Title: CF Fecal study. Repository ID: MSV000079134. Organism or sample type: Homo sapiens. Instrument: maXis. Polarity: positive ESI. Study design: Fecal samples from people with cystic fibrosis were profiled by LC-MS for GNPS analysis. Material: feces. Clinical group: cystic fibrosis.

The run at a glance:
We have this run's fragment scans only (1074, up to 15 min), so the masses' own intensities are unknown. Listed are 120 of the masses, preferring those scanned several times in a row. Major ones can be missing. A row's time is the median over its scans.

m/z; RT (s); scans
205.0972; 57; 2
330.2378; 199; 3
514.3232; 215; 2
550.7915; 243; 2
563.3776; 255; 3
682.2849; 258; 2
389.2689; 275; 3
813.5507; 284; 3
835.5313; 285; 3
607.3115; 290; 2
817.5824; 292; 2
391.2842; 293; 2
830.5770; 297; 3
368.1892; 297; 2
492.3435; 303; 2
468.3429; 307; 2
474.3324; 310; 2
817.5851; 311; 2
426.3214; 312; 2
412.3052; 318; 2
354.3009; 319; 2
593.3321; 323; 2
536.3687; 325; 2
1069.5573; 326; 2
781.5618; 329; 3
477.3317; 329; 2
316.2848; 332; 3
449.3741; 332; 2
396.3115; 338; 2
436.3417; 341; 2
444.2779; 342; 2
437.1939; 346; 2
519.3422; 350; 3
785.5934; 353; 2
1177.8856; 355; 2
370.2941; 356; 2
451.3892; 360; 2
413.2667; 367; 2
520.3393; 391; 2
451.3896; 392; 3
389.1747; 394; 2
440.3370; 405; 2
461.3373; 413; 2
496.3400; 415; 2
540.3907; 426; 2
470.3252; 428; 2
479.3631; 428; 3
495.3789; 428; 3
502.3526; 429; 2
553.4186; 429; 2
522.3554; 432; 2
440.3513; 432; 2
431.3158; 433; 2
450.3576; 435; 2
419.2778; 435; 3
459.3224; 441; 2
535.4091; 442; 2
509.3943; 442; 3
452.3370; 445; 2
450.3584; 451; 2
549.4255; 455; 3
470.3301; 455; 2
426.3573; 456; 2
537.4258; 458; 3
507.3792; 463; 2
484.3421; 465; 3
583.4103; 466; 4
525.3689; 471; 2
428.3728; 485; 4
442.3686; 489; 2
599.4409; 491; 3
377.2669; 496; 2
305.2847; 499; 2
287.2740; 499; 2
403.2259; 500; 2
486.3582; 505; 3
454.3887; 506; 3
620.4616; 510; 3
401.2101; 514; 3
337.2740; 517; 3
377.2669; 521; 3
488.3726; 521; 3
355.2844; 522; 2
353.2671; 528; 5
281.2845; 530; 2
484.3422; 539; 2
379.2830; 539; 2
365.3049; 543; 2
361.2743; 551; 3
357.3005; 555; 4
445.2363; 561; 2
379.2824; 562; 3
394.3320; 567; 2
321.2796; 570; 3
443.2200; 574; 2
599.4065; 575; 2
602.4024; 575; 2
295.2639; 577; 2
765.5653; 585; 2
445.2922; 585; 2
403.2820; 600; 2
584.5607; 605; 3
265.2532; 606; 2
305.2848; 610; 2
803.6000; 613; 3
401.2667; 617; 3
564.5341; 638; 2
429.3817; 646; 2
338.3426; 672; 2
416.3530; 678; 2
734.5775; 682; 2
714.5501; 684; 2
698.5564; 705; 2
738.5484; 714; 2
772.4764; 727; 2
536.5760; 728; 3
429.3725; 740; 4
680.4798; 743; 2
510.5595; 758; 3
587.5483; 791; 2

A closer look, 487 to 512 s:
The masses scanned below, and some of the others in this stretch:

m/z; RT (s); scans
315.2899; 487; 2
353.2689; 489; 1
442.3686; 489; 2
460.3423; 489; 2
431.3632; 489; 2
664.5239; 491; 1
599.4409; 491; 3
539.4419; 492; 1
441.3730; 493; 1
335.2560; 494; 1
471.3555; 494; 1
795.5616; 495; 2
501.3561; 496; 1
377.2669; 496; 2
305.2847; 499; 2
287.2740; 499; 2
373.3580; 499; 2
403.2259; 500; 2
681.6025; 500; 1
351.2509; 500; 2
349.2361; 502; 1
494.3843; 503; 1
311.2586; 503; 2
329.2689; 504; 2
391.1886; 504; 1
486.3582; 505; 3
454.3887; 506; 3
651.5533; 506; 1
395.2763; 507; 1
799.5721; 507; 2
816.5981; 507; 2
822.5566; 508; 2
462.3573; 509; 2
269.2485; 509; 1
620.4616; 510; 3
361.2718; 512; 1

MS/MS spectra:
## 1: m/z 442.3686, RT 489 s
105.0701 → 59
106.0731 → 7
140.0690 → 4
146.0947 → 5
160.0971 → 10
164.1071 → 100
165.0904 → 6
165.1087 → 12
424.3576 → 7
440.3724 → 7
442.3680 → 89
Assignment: Candidate ion formulas, none certain: C29H48NO2+, score 0.93. The first would be C29H47NO2 as [M+H]+. Assuming C29H48NO2+: fragment formulas: 424.3576 C29H46NO+, 165.0904 C10H13O2+, 164.1071 C10H14NO+, 105.0701 C8H9+.

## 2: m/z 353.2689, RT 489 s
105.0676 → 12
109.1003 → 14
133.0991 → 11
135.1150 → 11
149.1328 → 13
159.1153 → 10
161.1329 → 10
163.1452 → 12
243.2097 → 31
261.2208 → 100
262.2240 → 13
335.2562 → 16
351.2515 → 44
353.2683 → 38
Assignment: A weak lead: MG 18:3, C21H36O4, [M+H]+.
Assigned peaks: 109.1003: C8H13+; 149.1328: C11H17+; 161.1329: C12H17+; 243.2097: C18H27+; 261.2208: C18H29O+; 335.2562: C21H35O3+; 353.2683: C21H37O4+ precursor

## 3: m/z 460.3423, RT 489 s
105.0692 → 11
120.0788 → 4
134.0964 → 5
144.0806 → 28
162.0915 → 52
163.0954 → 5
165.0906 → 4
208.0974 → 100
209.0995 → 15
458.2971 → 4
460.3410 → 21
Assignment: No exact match. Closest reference: Phe-C17:0, CCCCCCCCCCCCCCCCC(=O)NC(Cc1ccccc1)C(=O)O ([M+H]+ 418.3316), shifted by +42.0106 (+C2H2O). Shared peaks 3, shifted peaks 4. Ion C28H46NO4+, neutral C28H45NO4. Treat the relationship as a lead only.
Assigned peaks: 162.0915: C10H12NO+; 208.0974: C11H14NO3+; 460.3410: C28H46NO4+ precursor

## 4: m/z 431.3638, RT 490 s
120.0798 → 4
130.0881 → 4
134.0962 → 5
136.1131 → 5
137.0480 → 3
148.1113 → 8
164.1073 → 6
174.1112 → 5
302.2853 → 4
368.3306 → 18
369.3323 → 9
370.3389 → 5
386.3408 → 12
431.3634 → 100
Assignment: Neutral losses: CH3NO to 386.3408. Small ions: 164.1073 C10H14NO+, 148.1113 C10H14N+, 134.0962 C9H12N+.

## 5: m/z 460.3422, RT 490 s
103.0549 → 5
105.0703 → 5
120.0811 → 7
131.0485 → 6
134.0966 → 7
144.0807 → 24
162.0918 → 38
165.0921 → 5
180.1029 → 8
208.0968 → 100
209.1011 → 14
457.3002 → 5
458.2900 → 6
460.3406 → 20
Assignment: Tentative composition C28H46NO4+.
Assigned peaks: 103.0549: C8H7+; 105.0703: C8H9+; 120.0811: C8H10N+; 131.0485: C9H7O+; 134.0966: C9H12N+; 144.0807: C10H10N+; 162.0918: C10H12NO+; 208.0968: C11H14NO3+; 460.3406: C28H46NO4+ precursor

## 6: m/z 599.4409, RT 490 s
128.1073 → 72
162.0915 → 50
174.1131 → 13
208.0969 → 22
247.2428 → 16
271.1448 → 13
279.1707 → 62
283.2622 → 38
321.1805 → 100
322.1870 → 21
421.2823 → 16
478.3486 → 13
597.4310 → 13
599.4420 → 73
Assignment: Small ions: 174.1131 C8H16NO3+, 128.1073 C7H14NO+.

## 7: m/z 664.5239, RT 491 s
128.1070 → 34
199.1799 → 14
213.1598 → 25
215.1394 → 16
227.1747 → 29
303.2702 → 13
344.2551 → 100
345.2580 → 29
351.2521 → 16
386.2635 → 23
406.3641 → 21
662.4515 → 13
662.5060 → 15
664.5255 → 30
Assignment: Small ions: 128.1070 C7H14NO+.

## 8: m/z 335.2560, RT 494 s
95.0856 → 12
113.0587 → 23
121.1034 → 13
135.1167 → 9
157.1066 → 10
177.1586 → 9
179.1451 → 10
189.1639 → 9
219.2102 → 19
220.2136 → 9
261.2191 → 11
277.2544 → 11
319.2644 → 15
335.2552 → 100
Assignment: Tentative composition C19H36NaO3+. Another ion of the same compound would help confirm this.

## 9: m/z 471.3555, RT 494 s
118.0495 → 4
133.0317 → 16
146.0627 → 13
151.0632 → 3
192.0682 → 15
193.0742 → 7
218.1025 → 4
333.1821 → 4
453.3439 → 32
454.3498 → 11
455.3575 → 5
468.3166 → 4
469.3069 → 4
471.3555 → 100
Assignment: Neutral losses: H2O to 453.3439. Small ions: 118.0495 C4H8NO3+.

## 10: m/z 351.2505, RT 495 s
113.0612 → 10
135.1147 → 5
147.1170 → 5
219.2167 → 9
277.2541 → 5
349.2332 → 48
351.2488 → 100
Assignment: Tentative composition C19H36NaO4+. Another ion of the same compound would help confirm this.

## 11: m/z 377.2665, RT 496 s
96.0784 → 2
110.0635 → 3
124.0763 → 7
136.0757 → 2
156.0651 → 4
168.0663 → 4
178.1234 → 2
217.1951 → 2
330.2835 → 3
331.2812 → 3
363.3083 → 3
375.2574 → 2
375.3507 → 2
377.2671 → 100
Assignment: Tentative composition C21H38NaO4+. Another ion of the same compound would help confirm this.

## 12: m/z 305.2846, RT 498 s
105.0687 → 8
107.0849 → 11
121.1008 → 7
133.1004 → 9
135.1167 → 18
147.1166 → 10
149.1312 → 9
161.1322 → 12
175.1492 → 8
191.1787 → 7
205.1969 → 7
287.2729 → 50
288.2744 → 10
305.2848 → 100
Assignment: The ion is C21H37O+.
Assigned peaks: 107.0849: C8H11+; 121.1008: C9H13+; 133.1004: C10H13+; 135.1167: C10H15+; 147.1166: C11H15+; 161.1322: C12H17+; 191.1787: C14H23+; 287.2729: C21H35+; 305.2848: C21H37O+ precursor

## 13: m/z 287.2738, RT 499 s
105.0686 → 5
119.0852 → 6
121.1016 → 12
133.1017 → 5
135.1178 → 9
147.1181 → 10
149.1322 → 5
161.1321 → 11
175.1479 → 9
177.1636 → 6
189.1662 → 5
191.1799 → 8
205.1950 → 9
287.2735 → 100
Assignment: The ion is C21H35+.
Assigned peaks: 119.0852: C9H11+; 121.1016: C9H13+; 133.1017: C10H13+; 149.1322: C11H17+; 161.1321: C12H17+; 175.1479: C13H19+; 177.1636: C13H21+; 191.1799: C14H23+; 205.1950: C15H25+; 287.2735: C21H35+ precursor

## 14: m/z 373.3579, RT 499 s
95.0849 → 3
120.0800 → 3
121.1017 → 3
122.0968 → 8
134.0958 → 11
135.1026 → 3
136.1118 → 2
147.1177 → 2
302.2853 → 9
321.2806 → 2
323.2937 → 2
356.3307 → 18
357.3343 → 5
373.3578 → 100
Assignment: The ion is C25H45N2+.
Assigned peaks: 95.0849: C7H11+; 120.0800: C8H10N+; 121.1017: C9H13+; 122.0968: C8H12N+; 134.0958: C9H12N+; 136.1118: C9H14N+; 147.1177: C11H15+; 302.2853: C21H36N+; 356.3307: C25H42N+; 373.3578: C25H45N2+ precursor

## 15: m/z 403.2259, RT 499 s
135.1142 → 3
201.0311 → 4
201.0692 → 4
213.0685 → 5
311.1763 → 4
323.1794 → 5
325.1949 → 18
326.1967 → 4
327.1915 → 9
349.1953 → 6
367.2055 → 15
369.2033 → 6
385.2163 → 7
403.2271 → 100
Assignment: Neutral losses: H2O to 385.2163, 2 H2O to 367.2055, 3 H2O to 349.1953.

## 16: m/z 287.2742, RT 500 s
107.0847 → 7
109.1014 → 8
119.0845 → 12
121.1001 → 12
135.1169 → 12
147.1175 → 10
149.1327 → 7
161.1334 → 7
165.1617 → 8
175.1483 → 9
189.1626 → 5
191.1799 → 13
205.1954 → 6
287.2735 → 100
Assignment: The ion is C21H35+.
Assigned peaks: 107.0847: C8H11+; 109.1014: C8H13+; 119.0845: C9H11+; 135.1169: C10H15+; 147.1175: C11H15+; 149.1327: C11H17+; 175.1483: C13H19+; 191.1799: C14H23+; 205.1954: C15H25+; 287.2735: C21H35+ precursor

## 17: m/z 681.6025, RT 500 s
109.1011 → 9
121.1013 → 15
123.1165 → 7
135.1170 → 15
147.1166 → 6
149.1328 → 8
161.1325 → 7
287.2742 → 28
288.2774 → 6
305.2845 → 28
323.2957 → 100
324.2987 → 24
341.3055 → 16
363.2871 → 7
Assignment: The ion is C42H81O6+.
Assigned peaks: 109.1011: C8H13+; 121.1013: C9H13+; 123.1165: C9H15+; 135.1170: C10H15+; 147.1166: C11H15+; 149.1328: C11H17+; 161.1325: C12H17+; 287.2742: C21H35+; 305.2845: C21H37O+; 323.2957: C21H39O2+; 341.3055: C21H41O3+

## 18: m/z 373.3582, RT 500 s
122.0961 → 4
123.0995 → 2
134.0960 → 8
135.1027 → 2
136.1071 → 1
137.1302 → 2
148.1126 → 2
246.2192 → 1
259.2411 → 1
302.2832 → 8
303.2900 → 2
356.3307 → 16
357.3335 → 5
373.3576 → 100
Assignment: Neutral losses: NH3 to 356.3307. Candidate ion formulas, none certain: C25H45N2+, score 0.91. The first would be C25H44N2 as [M+H]+. Assuming C25H45N2+: fragment formulas: 356.3307 C25H42N+, 302.2832 C21H36N+, 259.2411 C19H31+, 148.1126 C10H14N+, 134.0960 C9H12N+, 122.0961 C8H12N+.

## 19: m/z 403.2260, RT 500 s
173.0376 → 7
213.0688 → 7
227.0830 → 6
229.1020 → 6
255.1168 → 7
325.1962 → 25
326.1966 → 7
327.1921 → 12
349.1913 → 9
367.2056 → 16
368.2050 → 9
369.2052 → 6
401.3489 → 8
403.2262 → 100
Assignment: Neutral losses: 2 H2O to 367.2056.

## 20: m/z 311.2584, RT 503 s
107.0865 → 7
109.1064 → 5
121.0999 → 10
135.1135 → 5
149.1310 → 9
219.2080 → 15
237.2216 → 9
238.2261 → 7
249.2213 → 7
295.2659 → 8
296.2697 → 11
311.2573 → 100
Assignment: Tentative composition C19H35O3+.

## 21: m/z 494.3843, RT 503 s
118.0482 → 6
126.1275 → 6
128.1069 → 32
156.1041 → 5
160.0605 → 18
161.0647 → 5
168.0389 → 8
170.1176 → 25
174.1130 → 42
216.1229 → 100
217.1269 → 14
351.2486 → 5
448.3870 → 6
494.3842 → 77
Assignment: Candidate ion formulas, none certain: C29H52NO5+, score 0.78. Assuming C29H52NO5+: fragment formulas: 216.1229 C10H18NO4+, 174.1130 C8H16NO3+, 170.1176 C9H16NO2+, 160.0605 C6H10NO4+, 128.1069 C7H14NO+, 126.1275 C8H16N+.

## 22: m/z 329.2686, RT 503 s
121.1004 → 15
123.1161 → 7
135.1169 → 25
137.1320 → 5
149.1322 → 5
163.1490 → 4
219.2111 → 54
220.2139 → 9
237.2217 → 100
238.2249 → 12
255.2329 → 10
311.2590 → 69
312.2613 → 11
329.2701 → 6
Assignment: Likely the lipid MG 16:1 (C19H36O4, [M+H]+).
Assigned peaks: 121.1004: C9H13+; 123.1161: C9H15+; 135.1169: C10H15+; 137.1320: C10H17+; 149.1322: C11H17+; 163.1490: C12H19+; 219.2111: C16H27+; 237.2217: C16H29O+; 255.2329: C16H31O2+; 311.2590: C19H35O3+; 329.2701: C19H37O4+ precursor

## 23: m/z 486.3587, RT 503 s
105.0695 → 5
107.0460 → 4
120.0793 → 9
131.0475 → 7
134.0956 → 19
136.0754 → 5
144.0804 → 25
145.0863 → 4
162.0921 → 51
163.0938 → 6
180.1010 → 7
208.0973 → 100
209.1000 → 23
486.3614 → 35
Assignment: Tentative composition C30H48NO4+.
Assigned peaks: 105.0695: C8H9+; 134.0956: C9H12N+; 136.0754: C8H10NO+; 144.0804: C10H10N+; 162.0921: C10H12NO+; 180.1010: C10H14NO2+; 208.0973: C11H14NO3+; 486.3614: C30H48NO4+ precursor

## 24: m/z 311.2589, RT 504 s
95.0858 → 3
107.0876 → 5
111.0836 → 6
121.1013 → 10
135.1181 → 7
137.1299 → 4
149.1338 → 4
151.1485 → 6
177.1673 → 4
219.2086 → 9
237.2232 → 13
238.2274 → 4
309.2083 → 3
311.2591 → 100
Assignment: Elutes with scan 22, and together they fit one molecule, C19H36O4, as [M+H]+ there and [M+H-H2O]+ here. So this ion is probably C19H35O3+.

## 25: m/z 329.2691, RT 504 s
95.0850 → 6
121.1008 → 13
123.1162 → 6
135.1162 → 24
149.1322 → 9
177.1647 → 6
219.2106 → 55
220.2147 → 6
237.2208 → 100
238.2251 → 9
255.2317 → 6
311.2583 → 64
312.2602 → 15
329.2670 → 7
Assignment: Likely the lipid MG 16:1 (C19H36O4, [M+H]+).
Assigned peaks: 95.0850: C7H11+; 121.1008: C9H13+; 123.1162: C9H15+; 135.1162: C10H15+; 149.1322: C11H17+; 219.2106: C16H27+; 237.2208: C16H29O+; 255.2317: C16H31O2+; 311.2583: C19H35O3+; 329.2670: C19H37O4+ precursor

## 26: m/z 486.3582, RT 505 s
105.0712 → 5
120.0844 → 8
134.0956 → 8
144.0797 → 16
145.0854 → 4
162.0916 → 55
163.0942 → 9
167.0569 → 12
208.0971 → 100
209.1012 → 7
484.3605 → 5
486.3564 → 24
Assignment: Tentative composition C30H48NO4+.
Assigned peaks: 134.0956: C9H12N+; 162.0916: C10H12NO+; 167.0569: C8H9NO3+•; 208.0971: C11H14NO3+; 486.3564: C30H48NO4+ precursor

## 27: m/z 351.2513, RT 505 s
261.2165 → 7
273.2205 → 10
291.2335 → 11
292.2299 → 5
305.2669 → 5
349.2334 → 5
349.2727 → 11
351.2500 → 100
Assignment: Comes out with scan 22, and together they fit one molecule, C19H36O4, as [M+H]+ there and [M+Na]+ here. The ion is then C19H36NaO4+.

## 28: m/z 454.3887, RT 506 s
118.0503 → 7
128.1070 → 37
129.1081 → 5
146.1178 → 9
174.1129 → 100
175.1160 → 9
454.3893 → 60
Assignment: The ion is best explained as C27H52NO4+.
Assigned peaks: 118.0503: C4H8NO3+; 128.1070: C7H14NO+; 146.1178: C7H16NO2+; 174.1129: C8H16NO3+; 454.3893: C27H52NO4+ precursor

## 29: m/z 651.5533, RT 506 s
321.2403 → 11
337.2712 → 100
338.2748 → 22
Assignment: The ion is C38H76NaO6+. Likely class: Fatty Acyls.
Assigned peaks: 321.2403: C18H34NaO3+; 337.2712: C19H38NaO3+

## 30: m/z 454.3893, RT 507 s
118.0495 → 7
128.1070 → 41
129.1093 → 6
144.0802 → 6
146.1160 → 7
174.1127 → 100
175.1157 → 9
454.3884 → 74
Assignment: Candidate ion formulas, none certain: C27H52NO4+, score 0.91. The first would be C27H51NO4 as [M+H]+. Assuming C27H52NO4+: fragments: 174.1127 C8H16NO3+, 144.0802 C10H10N+, 128.1070 C7H14NO+, 118.0495 C4H8NO3+.

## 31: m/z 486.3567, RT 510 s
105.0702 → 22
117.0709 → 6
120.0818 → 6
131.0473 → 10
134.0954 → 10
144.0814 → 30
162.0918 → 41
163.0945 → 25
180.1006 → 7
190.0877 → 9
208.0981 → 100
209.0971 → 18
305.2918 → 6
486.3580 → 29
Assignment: Small ions: 144.0814 C10H10N+, 105.0702 C8H9+.

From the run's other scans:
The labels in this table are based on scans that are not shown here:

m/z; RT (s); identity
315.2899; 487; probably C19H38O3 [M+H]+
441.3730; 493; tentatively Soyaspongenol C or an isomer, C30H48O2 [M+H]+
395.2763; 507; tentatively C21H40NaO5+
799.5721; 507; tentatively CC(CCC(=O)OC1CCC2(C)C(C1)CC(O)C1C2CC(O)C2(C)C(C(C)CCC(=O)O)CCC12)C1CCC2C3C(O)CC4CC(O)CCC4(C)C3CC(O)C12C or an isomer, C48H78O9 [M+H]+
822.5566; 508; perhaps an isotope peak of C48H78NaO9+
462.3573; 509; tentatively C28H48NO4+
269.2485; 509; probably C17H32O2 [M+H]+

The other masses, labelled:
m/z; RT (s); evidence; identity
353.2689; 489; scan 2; tentatively MG 18:3, C21H36O4 [M+H]+
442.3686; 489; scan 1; unknown
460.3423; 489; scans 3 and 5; probably C28H45NO4 [M+H]+
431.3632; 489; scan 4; unknown
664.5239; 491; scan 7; unknown
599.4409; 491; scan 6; unknown
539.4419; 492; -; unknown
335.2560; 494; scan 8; tentatively C19H36NaO3+
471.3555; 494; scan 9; unknown
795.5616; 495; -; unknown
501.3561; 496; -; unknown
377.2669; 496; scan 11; tentatively C21H38NaO4+
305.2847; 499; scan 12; C21H37O+
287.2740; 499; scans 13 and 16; C21H35+
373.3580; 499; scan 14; C25H45N2+
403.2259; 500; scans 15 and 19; unknown
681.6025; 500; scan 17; C42H81O6+
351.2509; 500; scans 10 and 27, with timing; probably [M+Na]+ of the molecule that gives 329.2689 (likely MG 16:1)
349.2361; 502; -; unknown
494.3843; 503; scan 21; unknown
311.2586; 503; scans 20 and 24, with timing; probably [M+H-H2O]+ of the molecule that gives 329.2689 (likely MG 16:1)
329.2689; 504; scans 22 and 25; likely MG 16:1, C19H36O4 [M+H]+
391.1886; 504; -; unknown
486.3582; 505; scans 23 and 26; tentatively C30H48NO4+
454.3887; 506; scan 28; C27H52NO4+
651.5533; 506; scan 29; C38H76NaO6+
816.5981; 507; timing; probably [M+NH4]+ of the molecule that gives 799.5721 (C48H78O9)
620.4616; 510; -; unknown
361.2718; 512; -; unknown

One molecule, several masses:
- At 504 s, 3 masses probably come from one molecule, likely MG 16:1 (C19H36O4): 329.2689 [M+H]+, 351.2509 [M+Na]+ and 311.2586 [M+H-H2O]+.
- At 507 s, 2 masses probably come from one molecule, tentatively CC(CCC(=O)OC1CCC2(C)C(C1)CC(O)C1C2CC(O)C2(C)C(C(C)CCC(=O)O)CCC12)C1CCC2C3C(O)CC4CC(O)CCC4(C)C3CC(O)C12C or an isomer (C48H78O9): 799.5721 [M+H]+ and 816.5981 [M+NH4]+.